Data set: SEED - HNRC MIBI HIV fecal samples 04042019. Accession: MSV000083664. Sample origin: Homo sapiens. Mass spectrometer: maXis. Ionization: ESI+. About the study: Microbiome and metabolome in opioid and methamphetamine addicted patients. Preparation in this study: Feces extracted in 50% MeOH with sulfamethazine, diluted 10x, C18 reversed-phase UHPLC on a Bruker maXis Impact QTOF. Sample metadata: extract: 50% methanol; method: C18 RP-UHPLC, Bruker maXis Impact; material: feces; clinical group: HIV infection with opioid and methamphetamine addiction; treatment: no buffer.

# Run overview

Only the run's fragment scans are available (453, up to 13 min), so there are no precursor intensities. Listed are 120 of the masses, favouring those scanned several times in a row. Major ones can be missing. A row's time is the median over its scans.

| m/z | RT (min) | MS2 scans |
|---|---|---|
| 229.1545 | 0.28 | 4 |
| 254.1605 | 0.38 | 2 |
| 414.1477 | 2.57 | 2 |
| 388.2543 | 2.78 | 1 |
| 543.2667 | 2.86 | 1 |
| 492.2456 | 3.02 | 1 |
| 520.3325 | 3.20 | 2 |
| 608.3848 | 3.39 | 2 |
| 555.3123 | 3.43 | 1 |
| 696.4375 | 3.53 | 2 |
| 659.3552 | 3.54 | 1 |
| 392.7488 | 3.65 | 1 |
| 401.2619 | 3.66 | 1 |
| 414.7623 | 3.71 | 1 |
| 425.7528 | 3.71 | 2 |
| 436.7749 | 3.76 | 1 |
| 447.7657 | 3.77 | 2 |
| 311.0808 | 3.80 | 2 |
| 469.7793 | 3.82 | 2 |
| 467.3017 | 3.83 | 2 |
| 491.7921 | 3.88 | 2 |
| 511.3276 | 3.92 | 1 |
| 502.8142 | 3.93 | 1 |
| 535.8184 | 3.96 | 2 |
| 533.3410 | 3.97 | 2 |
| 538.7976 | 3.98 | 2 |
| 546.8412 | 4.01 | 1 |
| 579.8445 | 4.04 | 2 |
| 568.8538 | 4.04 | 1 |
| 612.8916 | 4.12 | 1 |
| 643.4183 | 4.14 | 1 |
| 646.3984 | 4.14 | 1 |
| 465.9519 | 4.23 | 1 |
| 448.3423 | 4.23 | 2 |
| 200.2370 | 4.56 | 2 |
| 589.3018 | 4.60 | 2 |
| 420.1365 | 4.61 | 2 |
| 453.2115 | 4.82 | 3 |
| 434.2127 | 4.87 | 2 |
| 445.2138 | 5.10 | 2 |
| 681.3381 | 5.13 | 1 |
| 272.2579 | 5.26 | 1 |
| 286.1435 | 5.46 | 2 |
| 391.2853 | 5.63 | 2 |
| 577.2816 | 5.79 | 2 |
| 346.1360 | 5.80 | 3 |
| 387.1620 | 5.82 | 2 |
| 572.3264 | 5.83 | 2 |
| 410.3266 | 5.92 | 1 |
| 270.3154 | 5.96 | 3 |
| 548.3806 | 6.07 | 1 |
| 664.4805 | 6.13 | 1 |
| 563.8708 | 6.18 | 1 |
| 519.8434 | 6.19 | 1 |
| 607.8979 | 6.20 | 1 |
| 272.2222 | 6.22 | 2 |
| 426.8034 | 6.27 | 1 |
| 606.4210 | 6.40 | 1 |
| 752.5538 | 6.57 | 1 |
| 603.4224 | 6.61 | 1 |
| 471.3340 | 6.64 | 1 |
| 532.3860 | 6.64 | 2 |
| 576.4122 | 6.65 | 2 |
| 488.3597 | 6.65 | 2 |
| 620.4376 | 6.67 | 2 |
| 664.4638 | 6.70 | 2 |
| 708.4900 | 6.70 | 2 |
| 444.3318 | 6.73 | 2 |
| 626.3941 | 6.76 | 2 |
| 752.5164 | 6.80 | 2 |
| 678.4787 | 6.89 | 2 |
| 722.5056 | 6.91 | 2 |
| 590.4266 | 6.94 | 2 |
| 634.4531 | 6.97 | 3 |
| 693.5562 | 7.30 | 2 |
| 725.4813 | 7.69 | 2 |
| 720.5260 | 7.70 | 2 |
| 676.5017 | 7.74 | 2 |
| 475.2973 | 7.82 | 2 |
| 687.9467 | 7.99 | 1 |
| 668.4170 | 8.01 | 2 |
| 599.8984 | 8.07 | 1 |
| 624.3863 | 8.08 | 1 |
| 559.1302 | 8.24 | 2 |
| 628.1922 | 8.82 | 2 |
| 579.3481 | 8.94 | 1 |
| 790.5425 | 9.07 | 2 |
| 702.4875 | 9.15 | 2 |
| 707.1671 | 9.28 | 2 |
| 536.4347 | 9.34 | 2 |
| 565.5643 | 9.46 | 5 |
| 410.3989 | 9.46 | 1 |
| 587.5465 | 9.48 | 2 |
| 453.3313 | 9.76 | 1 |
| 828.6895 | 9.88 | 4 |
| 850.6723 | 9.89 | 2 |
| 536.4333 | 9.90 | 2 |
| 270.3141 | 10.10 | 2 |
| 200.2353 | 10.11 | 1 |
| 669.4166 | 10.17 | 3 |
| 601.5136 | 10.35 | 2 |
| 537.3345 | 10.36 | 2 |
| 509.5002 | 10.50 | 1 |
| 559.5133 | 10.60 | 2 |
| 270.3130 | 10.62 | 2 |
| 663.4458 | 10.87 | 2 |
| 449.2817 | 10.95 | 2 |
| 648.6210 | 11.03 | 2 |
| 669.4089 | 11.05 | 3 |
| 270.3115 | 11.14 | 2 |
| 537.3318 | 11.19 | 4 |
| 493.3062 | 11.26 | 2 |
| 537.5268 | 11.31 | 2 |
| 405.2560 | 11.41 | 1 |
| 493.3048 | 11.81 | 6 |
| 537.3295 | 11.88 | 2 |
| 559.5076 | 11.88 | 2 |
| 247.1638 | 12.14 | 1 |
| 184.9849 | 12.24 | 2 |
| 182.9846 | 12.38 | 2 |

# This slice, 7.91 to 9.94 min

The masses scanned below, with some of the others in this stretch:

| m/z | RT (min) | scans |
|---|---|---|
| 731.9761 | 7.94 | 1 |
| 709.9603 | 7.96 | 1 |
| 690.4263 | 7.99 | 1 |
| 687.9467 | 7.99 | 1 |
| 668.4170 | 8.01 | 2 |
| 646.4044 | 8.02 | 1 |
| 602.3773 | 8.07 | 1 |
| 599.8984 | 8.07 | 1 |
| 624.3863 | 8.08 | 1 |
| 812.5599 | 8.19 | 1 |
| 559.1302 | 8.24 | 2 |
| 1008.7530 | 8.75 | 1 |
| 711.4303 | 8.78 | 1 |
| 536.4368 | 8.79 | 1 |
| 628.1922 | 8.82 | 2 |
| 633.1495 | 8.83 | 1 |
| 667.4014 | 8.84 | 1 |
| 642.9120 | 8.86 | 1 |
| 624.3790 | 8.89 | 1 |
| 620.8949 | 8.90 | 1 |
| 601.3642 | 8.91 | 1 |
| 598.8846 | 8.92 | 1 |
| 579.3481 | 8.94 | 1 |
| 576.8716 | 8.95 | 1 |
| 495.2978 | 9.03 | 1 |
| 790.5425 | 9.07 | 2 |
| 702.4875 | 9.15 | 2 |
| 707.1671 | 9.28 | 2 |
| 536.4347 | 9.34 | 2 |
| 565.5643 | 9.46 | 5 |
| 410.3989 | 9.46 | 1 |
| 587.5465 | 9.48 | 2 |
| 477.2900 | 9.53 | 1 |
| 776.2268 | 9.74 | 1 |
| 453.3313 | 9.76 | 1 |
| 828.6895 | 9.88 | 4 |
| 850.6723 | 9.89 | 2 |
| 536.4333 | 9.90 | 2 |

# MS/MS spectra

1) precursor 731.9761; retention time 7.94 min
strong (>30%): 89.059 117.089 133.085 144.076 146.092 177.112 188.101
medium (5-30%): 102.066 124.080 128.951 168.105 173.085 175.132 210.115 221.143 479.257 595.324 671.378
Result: Small ions: 144.076 C5H10N3O2+, 133.085 C6H13O3+, 89.059 C4H9O2+. Possible markers: 133.085 (polyethylene glycol unit), 89.059 (polyethylene glycol unit).

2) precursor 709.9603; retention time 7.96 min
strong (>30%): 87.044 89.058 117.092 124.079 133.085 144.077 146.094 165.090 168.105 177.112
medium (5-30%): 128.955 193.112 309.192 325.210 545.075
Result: Ion C19H14BrFN7O17+; neutral C19H13BrFN7O17, RDBE 16; structure open.
Peak assignments:
87.044 C4H7O2+

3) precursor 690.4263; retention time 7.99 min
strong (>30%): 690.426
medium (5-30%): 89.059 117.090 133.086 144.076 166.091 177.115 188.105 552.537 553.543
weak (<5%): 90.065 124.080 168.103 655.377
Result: Best ion formula, uncertain: C31H64NO15+. This spectrum alone may not be enough to confirm it.

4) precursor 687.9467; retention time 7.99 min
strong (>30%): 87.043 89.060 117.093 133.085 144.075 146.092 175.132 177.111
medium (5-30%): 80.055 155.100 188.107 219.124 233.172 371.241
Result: Small ions: 89.060 C4H9O2+, 87.043 C4H7O2+. Possible markers: 89.060 (polyethylene glycol unit).

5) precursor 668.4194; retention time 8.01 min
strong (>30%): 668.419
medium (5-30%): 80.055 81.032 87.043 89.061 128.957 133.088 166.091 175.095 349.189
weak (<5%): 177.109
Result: Best ion formula, uncertain: C36H62NO8S+. This scan alone may not settle the call.

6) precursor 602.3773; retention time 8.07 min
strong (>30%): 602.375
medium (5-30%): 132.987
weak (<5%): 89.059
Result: Best ion formula, uncertain: C27H56NO13+. This scan alone may not settle the call.

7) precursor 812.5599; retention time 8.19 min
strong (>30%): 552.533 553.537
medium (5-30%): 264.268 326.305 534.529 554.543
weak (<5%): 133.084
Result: Likely formula C41H82NO12P ([M+H]+, ion C41H83NO12P+).
Peak assignments:
552.533 C35H70NO3+
326.305 C20H40NO2+
264.268 C18H34N+

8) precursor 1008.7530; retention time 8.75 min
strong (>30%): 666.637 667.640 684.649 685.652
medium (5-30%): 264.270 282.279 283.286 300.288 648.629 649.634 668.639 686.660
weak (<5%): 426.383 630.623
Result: [M+H]+ of Hex2Cer 42:0;O4, C54H105NO15.
Peak assignments:
686.660 C42H88NO5+
684.649 C42H86NO5+
666.637 C42H84NO4+
648.629 C42H82NO3+
300.288 C18H38NO2+
282.279 C18H36NO+

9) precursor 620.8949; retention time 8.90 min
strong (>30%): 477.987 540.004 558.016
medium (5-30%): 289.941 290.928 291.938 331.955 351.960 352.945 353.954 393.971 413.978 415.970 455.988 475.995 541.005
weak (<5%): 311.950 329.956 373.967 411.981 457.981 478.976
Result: Reads as inorganic or metal-containing ion.

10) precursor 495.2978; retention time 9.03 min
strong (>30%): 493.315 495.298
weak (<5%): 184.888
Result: Best ion formula, uncertain: C33H39N2O2+. This scan alone may not settle the call.

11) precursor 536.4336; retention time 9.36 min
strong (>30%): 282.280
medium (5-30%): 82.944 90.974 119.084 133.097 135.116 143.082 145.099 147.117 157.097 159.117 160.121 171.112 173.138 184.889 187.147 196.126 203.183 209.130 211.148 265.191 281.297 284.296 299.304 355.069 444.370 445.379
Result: Small ions: 173.138 C7H17N4O+, 147.117 C11H15+, 135.116 C10H15+, 119.084 C9H11+.

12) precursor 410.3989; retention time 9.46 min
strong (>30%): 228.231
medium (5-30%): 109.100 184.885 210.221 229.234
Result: The ion is C26H52NO2+.
Peak assignments:
228.231 C14H30NO+
210.221 C14H28N+
109.100 C8H13+

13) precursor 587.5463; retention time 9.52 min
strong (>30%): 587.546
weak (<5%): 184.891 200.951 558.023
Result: The ion is C36H72N2NaO2+. Another ion of the same compound would help confirm this.

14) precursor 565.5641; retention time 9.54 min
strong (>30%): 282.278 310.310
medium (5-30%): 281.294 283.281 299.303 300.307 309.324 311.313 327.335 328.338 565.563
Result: Likely N-[2-(hexadecanoylamino)ethyl]octadecanamide, CCCCCCCCCCCCCCCCCC(=O)NCCNC(=O)CCCCCCCCCCCCCCC or a close isomer (C36H72N2O2, [M+H]+). Class: Fatty Acyls.
Peak assignments:
565.563 C36H73N2O2+ (precursor)
327.335 C20H43N2O+
310.310 C20H40NO+
309.324 C20H41N2+
299.303 C18H39N2O+
282.278 C18H36NO+
281.294 C18H37N2+

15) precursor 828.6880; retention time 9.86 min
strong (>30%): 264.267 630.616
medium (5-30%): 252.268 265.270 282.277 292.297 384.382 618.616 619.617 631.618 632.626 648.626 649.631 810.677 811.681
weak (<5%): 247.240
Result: Likely formula C48H93NO9 ([M+H]+, ion C48H94NO9+).
Structure candidates for C48H93NO9 [M+H]+, most likely first:
0.07 CCCCCCCCCCCCCC=CC(O)C(COC1OC(CO)C(O)C(O)C1O)NC(=O)OCCCCCCCCCCCCCCCCCCCCCCC
0.93 other
Peak assignments:
810.677 C48H92NO8+ (loss of H2O)
648.626 C42H82NO3+
631.618 C46H79+
630.616 C42H80NO2+
619.617 C45H79+
618.616 C41H80NO2+
384.382 C24H50NO2+
292.297 C20H38N+
282.277 C18H36NO+
264.267 C18H34N+
252.268 C17H34N+
247.240 C18H31+

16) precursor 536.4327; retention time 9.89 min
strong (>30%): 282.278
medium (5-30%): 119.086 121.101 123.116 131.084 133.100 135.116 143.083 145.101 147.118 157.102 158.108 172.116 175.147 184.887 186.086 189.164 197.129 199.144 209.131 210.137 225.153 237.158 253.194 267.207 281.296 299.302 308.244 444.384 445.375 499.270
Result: Small ions: 145.101 C11H13+, 135.116 C10H15+, 133.100 C10H13+, 131.084 C10H11+, 123.116 C9H15+, 121.101 C9H13+.

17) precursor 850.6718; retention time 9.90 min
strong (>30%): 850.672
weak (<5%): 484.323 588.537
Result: Appears at about the same time as scan 15, and the two masses fit one molecule, C48H93NO9, as [M+H]+ there and [M+Na]+ here. [M+Na]+ of HexCer 42:1;O3, C48H93NO9. Another ion of the same compound would help confirm this.

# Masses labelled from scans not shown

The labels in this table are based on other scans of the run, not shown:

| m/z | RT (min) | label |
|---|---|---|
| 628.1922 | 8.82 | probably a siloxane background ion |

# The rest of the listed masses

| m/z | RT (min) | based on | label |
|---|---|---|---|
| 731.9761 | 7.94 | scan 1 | unassigned |
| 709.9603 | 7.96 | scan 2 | C19H14BrFN7O17+ |
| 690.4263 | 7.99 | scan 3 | tentatively C31H64NO15+ |
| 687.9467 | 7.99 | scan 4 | unassigned |
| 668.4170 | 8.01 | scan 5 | tentatively C36H62NO8S+ |
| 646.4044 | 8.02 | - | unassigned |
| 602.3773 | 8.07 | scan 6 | tentatively C27H56NO13+ |
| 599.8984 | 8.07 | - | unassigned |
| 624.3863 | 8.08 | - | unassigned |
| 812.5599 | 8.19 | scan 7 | probably C41H82NO12P [M+H]+ |
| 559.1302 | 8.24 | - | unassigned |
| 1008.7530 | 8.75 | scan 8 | Hex2Cer 42:0;O4, C54H105NO15 [M+H]+ |
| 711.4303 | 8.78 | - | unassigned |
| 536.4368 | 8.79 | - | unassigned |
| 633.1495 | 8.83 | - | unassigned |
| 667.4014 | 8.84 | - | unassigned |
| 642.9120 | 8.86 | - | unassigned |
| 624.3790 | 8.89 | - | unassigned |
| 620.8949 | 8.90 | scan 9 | probably an inorganic or metal-containing ion |
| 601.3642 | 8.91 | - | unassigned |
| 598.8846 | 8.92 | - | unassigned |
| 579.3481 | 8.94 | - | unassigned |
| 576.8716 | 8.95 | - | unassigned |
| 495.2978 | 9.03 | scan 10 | tentatively C33H39N2O2+ |
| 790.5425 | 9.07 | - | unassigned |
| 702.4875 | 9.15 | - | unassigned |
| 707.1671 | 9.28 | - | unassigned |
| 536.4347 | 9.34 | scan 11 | unassigned |
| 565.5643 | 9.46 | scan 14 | likely N-[2-(hexadecanoylamino)ethyl]octadecanamide or an isomer, C36H72N2O2 [M+H]+, usually a lab contaminant |
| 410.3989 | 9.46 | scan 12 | C26H52NO2+ |
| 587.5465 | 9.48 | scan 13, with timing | probably [M+Na]+ of the molecule that gives 565.5643 (likely N-[2-(hexadecanoylamino)ethyl]octadecanamide or an isomer), usually a lab contaminant |
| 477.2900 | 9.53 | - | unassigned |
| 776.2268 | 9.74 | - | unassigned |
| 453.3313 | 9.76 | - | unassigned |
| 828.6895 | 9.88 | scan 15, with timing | probably [M+H]+ of the molecule that gives 850.6723 (likely HexCer 42:1;O3) |
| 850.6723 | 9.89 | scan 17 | likely HexCer 42:1;O3, C48H93NO9 [M+Na]+ |
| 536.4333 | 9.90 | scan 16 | unassigned |

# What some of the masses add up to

- At 9.46 min, 2 masses probably come from one molecule, likely N-[2-(hexadecanoylamino)ethyl]octadecanamide or an isomer (C36H72N2O2), usually a lab contaminant: 565.5643 [M+H]+ and 587.5465 [M+Na]+.
- At 9.89 min, 2 masses probably come from one molecule, likely HexCer 42:1;O3 (C48H93NO9): 850.6723 [M+Na]+ and 828.6895 [M+H]+.